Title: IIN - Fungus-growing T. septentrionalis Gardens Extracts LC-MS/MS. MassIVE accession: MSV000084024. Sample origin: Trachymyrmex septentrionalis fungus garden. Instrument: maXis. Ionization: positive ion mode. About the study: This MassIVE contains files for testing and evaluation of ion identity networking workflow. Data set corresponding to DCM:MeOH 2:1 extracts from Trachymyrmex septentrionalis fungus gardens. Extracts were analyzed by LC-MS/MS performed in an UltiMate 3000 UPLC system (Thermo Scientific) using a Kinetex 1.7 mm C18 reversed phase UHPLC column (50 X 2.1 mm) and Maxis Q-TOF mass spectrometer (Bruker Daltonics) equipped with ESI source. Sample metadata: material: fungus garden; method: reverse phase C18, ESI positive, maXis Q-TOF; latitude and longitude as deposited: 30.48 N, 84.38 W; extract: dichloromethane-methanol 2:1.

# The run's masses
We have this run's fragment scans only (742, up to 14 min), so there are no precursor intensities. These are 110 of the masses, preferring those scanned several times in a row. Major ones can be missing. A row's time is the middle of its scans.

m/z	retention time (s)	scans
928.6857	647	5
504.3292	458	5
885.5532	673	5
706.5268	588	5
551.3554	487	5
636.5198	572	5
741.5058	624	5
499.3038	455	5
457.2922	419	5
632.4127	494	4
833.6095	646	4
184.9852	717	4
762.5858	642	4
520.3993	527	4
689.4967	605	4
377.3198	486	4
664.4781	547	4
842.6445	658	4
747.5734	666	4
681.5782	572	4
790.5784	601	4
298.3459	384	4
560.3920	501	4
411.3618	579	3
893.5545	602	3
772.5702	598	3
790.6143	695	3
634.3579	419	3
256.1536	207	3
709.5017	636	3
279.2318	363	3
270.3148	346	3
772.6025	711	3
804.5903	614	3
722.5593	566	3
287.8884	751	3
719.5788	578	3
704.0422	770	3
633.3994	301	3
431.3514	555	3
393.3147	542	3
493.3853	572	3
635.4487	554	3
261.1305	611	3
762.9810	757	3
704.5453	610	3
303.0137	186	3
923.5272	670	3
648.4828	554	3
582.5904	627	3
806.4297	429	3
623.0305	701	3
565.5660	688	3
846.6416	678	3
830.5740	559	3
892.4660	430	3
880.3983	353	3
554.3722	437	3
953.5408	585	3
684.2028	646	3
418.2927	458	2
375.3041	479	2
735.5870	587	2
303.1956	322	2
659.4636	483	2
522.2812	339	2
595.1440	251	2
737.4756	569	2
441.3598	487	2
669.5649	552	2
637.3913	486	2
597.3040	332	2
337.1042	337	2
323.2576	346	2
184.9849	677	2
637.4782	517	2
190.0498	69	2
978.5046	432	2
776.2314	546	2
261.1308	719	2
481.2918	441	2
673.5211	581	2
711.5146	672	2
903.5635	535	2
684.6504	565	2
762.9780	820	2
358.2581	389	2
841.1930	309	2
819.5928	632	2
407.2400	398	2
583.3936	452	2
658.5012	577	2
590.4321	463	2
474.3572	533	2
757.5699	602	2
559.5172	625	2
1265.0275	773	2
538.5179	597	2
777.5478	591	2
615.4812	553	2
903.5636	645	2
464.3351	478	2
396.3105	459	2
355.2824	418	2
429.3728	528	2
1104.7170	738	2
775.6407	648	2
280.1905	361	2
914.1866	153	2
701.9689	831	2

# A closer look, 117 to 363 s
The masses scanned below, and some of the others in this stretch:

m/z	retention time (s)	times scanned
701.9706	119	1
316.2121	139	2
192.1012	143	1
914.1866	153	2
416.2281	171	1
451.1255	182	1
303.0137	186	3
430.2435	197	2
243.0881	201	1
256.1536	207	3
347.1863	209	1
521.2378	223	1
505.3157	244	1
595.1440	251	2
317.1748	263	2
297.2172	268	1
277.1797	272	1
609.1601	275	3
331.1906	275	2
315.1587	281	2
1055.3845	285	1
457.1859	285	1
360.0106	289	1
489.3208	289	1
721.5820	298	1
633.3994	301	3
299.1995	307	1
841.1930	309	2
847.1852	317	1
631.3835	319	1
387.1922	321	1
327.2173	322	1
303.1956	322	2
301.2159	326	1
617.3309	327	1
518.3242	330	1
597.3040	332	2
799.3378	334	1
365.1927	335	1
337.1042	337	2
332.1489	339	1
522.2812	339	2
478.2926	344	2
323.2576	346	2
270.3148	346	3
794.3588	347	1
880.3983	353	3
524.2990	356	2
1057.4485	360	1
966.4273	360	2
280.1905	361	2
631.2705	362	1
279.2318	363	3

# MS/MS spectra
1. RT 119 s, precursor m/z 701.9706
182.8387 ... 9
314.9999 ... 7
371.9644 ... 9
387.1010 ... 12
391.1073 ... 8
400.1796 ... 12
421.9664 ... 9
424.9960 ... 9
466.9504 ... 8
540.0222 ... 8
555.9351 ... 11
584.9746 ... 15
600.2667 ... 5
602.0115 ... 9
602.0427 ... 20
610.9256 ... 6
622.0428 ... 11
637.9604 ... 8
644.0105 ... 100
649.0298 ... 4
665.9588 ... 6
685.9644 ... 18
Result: Ion C20H23BrFKNO18+; neutral C20H23BrFNO18, RDBE 9; structure open.
Annotated peaks: 602.0115 C19H22BrFNO15+ (loss of CHKO3) | 622.0428 C20H22FKNO18+ (loss of HBr) | 637.9604 C19H19BrFKNO15+ (loss of CH2O2 + H2O) | 644.0105 C20H23BrNO18+ (loss of FK)

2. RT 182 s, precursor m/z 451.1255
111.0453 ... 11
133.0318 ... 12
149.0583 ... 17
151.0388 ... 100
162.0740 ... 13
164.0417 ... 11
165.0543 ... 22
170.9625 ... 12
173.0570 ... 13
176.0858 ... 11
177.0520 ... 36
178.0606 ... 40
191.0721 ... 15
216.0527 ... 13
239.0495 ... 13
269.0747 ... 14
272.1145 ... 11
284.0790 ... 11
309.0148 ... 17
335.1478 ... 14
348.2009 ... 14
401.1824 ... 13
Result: Fragments with one fitting formula: 111.0453 C6H7O2+.

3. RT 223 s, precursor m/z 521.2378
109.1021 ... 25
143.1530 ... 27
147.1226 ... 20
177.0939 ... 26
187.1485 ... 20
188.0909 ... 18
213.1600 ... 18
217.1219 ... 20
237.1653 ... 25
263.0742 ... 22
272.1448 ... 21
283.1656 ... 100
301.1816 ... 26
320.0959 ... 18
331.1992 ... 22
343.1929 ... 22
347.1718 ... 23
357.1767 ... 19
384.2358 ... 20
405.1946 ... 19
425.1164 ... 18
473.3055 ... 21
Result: Fragments with one fitting formula: 147.1226 C5H15N4O+, 143.1530 C8H19N2+, 109.1021 C8H13+.

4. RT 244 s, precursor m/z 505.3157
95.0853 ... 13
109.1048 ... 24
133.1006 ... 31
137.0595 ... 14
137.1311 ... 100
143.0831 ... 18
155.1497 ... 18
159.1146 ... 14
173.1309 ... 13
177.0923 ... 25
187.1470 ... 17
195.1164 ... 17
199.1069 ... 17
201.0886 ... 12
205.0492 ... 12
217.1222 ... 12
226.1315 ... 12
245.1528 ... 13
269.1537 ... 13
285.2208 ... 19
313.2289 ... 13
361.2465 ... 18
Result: Tentative composition C29H45O7+.
Annotated peaks: 95.0853 C7H11+ | 133.1006 C10H13+ | 137.0595 C8H9O2+ | 137.1311 C10H17+ | 173.1309 C13H17+ | 177.0923 C11H13O2+ | 187.1470 C14H19+ | 195.1164 C15H15+ | 205.0492 C11H9O4+ | 217.1222 C14H17O2+ | 245.1528 C16H21O2+ | 269.1537 C18H21O2+ | 285.2208 C20H29O+

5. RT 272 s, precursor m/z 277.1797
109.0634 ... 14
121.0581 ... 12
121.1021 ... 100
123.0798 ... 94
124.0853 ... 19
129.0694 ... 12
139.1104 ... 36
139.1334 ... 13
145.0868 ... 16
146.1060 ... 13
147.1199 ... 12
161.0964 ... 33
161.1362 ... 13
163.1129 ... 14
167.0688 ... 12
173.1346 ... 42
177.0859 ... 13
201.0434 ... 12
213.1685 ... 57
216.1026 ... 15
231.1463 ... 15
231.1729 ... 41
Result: The ion is C17H25O3+.
Annotated peaks: 109.0634 C7H9O+ | 121.1021 C9H13+ | 123.0798 C8H11O+ | 129.0694 C10H9+ | 139.1104 C9H15O+ | 145.0868 C7H13O3+ | 161.0964 C11H13O+ | 163.1129 C11H15O+ | 167.0688 C9H11O3+ | 231.1729 C16H23O+ (loss of CH2O2)
Ranked candidates for C17H24O3 [M+H]+: 13-Keto-8(14)-Podocarpen-18-oic acid, CC1(C(=O)O)CCCC2(C)C3CCC(=O)C=C3CCC12, p=0.38 | other, p=0.62

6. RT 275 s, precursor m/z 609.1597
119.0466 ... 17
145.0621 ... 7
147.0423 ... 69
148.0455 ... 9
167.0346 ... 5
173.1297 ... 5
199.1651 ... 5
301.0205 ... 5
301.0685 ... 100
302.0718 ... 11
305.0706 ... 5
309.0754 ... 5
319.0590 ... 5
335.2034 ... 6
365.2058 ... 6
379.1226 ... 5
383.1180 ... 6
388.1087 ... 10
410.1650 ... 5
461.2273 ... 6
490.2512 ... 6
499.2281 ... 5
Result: The ion is C31H29O13+.
Annotated peaks: 167.0346 C8H7O4+ | 301.0205 C11H9O10+ | 301.0685 C16H13O6+ | 305.0706 C8H17O12+ | 309.0754 C18H13O5+ | 319.0590 C19H11O5+

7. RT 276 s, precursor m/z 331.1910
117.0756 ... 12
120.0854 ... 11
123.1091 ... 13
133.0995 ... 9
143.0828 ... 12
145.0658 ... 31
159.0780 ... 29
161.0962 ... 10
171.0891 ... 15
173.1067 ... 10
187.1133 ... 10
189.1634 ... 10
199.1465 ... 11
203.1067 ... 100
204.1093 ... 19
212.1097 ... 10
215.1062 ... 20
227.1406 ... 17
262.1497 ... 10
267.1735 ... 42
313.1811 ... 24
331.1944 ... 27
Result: C20H27O4+; most likely C20H26O4 as [M+H]+. No structure assigned.
Annotated peaks: 145.0658 C10H9O+ | 161.0962 C11H13O+ | 189.1634 C14H21+ | 199.1465 C15H19+ | 203.1067 C13H15O2+ | 215.1062 C14H15O2+ | 267.1735 C19H23O+ (loss of CH2O2 + H2O) | 313.1811 C20H25O3+ (loss of H2O)
Ranked candidates for C20H26O4 [M+H]+: 15-Hydroxy-7-oxodehydroabietic acid, CC(C)(O)c1ccc2c(c1)C(=O)CC1C(C)(C(=O)O)CCCC21C, p=0.43 | other, p=0.57

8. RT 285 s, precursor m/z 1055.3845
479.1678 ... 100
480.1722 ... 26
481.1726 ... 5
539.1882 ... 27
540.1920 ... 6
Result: Tentative composition C54H64NaO20+.

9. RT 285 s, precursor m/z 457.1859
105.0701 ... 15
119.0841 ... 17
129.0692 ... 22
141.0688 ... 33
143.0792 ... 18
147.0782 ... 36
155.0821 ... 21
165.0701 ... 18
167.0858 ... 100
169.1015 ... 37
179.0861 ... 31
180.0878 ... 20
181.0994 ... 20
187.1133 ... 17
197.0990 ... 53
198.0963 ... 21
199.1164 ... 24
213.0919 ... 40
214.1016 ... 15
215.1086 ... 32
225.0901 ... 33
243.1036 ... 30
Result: Tentative composition C25H29O8+.
Annotated peaks: 105.0701 C8H9+ | 119.0841 C9H11+ | 129.0692 C10H9+ | 141.0688 C11H9+ | 165.0701 C13H9+ | 167.0858 C13H11+ | 169.1015 C13H13+ | 179.0861 C14H11+ | 213.0919 C14H13O2+ | 225.0901 C15H13O2+

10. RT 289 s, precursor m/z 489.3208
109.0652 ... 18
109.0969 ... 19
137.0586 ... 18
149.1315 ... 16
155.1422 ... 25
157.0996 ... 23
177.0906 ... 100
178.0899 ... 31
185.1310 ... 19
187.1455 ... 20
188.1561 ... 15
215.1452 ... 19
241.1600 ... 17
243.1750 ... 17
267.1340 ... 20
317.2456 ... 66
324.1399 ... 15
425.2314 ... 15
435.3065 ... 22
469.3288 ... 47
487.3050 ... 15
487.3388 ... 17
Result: Tentative composition C29H45O6+.

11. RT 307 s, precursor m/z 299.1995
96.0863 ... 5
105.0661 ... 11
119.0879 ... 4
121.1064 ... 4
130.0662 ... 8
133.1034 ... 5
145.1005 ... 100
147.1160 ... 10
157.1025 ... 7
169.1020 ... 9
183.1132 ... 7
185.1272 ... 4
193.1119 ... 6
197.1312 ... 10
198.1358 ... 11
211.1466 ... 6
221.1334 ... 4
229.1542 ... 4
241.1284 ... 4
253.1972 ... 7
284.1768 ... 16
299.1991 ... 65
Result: The ion is C20H27O2+.
Annotated peaks: 145.1005 C11H13+ | 147.1160 C11H15+ | 169.1020 C13H13+ | 197.1312 C15H17+ | 211.1466 C16H19+ (loss of C4H8O2) | 221.1334 C17H17+ | 299.1991 precursor

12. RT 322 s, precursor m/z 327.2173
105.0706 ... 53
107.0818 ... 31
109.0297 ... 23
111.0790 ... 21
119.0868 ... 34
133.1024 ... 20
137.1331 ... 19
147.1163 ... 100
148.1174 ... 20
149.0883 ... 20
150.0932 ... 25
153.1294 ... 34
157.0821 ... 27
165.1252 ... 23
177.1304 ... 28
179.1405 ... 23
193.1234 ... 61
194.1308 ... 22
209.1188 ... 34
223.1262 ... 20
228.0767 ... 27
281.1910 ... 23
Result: Tentative composition C18H31O5+. Much of the strong signal is not assigned to this ion.

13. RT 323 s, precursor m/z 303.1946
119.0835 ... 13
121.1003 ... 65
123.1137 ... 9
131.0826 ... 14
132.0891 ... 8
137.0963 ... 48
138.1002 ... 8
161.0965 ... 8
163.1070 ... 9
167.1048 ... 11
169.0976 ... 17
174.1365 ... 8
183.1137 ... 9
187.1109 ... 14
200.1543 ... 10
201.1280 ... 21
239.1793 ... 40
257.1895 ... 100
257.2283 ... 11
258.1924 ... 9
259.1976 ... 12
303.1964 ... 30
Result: The ion is C19H27O3+.
Annotated peaks: 121.1003 C9H13+ | 137.0963 C9H13O+ | 161.0965 C11H13O+ | 187.1109 C13H15O+ | 201.1280 C14H17O+ | 239.1793 C18H23+ (loss of CH2O2 + H2O) | 257.1895 C18H25O+ (loss of CH2O2) | 303.1964 precursor

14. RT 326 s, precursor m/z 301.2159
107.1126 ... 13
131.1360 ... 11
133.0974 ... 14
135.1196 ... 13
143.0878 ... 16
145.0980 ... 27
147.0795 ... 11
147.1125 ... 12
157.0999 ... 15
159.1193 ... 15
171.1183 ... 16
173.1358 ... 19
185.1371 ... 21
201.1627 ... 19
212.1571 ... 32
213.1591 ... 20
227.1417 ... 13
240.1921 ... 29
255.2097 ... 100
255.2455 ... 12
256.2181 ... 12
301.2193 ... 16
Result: The ion is C20H29O2+. Much of the strong signal is not assigned to this ion.

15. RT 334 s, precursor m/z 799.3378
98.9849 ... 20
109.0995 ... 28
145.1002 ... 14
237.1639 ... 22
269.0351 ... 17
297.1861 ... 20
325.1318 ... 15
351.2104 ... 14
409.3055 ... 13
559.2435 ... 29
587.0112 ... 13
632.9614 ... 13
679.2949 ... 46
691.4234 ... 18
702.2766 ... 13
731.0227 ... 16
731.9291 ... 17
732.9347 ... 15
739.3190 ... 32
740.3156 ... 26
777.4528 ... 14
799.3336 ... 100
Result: Precursor loses C2H4O2 to 739.3190.

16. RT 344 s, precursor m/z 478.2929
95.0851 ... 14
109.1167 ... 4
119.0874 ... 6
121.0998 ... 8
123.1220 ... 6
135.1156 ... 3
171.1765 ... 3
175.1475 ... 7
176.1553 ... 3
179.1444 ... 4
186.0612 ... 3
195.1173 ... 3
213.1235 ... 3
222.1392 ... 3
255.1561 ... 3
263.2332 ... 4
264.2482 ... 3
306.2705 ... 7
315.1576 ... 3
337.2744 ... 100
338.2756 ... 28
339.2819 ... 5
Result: Fragments are those of a lysophosphatidylethanolamine. Mass fits LPE 18:2, C23H44NO7P, as [M+H]+.
Annotated peaks: 95.0851 C7H11+ | 121.0998 C9H13+ | 175.1475 C13H19+ | 179.1444 C12H19O+ | 337.2744 C21H37O3+

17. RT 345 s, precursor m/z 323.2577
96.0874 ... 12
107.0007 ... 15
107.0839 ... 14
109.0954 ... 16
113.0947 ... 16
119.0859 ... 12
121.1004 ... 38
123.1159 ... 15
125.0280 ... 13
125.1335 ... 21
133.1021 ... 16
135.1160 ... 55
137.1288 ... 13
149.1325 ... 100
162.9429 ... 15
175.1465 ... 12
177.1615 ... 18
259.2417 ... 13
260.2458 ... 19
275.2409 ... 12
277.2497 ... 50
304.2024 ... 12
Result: The ion is C20H35O3+.
Annotated peaks: 113.0947 C7H13O+ | 119.0859 C9H11+ | 121.1004 C9H13+ | 123.1159 C9H15+ | 125.1335 C9H17+ | 133.1021 C10H13+ | 135.1160 C10H15+ | 149.1325 C11H17+ | 175.1465 C13H19+ | 259.2417 C19H31+ (loss of CH2O2 + H2O)

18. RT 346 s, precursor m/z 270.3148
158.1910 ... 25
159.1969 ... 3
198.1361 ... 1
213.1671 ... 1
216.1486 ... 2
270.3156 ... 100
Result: The ion is C18H40N+.
Annotated peaks: 158.1910 C10H24N+ | 270.3156 precursor

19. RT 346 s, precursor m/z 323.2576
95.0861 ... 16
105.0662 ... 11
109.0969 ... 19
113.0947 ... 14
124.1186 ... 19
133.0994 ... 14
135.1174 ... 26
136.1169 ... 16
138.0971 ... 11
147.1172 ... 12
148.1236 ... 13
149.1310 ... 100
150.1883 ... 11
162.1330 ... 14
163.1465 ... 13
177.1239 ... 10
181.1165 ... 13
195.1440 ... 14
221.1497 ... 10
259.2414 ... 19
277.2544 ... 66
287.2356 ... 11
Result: C20H35O3+; most likely C20H34O3 as [M+H]+. No structure assigned. Much of the strong signal is not assigned to this ion.

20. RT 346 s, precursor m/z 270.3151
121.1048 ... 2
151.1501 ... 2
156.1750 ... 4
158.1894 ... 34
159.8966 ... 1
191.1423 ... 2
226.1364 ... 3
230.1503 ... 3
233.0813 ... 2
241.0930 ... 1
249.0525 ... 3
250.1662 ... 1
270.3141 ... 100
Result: The ion is C18H40N+. Likely class: Organonitrogen compounds.
Annotated peaks: 156.1750 C10H22N+ | 158.1894 C10H24N+ | 270.3141 precursor

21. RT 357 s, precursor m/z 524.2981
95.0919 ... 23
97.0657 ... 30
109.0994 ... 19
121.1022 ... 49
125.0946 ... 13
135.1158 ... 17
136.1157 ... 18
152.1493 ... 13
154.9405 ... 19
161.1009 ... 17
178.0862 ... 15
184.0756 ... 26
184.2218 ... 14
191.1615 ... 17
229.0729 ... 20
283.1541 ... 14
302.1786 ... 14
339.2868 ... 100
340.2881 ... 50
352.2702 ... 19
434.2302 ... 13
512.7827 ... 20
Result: Tentatively the lipid LPS 18:1 (C24H46NO9P, [M+H]+).
Annotated peaks: 97.0657 C6H9O+ | 121.1022 C9H13+ | 125.0946 C8H13O+ | 135.1158 C10H15+ | 178.0862 C10H12NO2+ | 184.0756 C12H10NO+ | 283.1541 C15H23O5+ | 339.2868 C21H39O3+ | 352.2702 C17H38NO6+ | 434.2302 C20H37NO7P+ (loss of C4H10O2)

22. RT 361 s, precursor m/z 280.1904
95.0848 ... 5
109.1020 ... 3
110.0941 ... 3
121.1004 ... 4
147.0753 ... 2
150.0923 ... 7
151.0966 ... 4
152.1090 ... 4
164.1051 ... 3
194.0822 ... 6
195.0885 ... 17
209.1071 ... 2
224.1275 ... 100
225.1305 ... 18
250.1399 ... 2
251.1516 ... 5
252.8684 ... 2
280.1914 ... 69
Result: C16H26NO3+; most likely C16H25NO3 as [M+H]+. No structure assigned.
Annotated peaks: 95.0848 C7H11+ | 150.0923 C9H12NO+ | 194.0822 C10H12NO3+ (loss of C6H14) | 224.1275 C12H18NO3+ (loss of C4H8) | 280.1914 precursor

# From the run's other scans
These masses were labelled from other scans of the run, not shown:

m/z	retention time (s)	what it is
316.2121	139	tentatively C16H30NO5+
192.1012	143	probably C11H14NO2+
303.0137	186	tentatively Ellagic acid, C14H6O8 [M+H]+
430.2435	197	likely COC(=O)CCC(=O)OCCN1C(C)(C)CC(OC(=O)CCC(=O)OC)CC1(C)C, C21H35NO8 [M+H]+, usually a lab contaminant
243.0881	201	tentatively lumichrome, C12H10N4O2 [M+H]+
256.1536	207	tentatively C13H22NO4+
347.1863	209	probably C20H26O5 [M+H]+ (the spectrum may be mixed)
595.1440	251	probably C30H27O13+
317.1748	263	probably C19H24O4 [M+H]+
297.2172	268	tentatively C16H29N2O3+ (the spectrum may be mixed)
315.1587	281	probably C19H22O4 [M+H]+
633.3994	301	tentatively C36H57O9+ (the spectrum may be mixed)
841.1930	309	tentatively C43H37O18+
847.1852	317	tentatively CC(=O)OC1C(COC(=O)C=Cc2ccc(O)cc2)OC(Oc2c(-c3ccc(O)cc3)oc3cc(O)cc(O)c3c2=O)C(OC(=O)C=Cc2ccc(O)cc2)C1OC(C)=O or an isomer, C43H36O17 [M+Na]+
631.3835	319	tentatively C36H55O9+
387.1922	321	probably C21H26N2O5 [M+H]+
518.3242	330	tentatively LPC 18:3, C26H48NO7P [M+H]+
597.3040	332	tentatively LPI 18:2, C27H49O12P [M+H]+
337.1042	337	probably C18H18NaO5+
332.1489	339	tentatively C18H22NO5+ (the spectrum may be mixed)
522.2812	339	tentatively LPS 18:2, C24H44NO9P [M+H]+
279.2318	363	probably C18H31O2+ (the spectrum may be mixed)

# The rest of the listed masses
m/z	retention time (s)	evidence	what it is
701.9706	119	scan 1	C20H23BrFKNO18+
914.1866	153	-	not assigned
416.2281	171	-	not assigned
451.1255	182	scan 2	not assigned
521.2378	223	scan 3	not assigned
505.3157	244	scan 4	tentatively C29H45O7+
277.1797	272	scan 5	C17H25O3+
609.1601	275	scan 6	C31H29O13+
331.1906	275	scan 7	probably C20H26O4 [M+H]+
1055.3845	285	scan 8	tentatively C54H64NaO20+
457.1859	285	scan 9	tentatively C25H29O8+
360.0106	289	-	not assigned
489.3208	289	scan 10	tentatively C29H45O6+
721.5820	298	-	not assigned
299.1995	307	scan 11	C20H27O2+
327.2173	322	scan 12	tentatively C18H31O5+ (the spectrum may be mixed)
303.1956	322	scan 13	C19H27O3+
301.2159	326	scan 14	probably C20H29O2+ (the spectrum may be mixed)
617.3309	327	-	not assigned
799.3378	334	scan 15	not assigned
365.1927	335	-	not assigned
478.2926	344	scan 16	LPE 18:2, C23H44NO7P [M+H]+
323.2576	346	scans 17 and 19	probably C20H34O3 [M+H]+ (the spectrum may be mixed)
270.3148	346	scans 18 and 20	C18H40N+
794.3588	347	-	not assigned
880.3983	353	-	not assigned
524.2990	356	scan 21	tentatively LPS 18:1, C24H46NO9P [M+H]+
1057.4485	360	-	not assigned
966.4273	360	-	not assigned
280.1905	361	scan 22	probably C16H25NO3 [M+H]+
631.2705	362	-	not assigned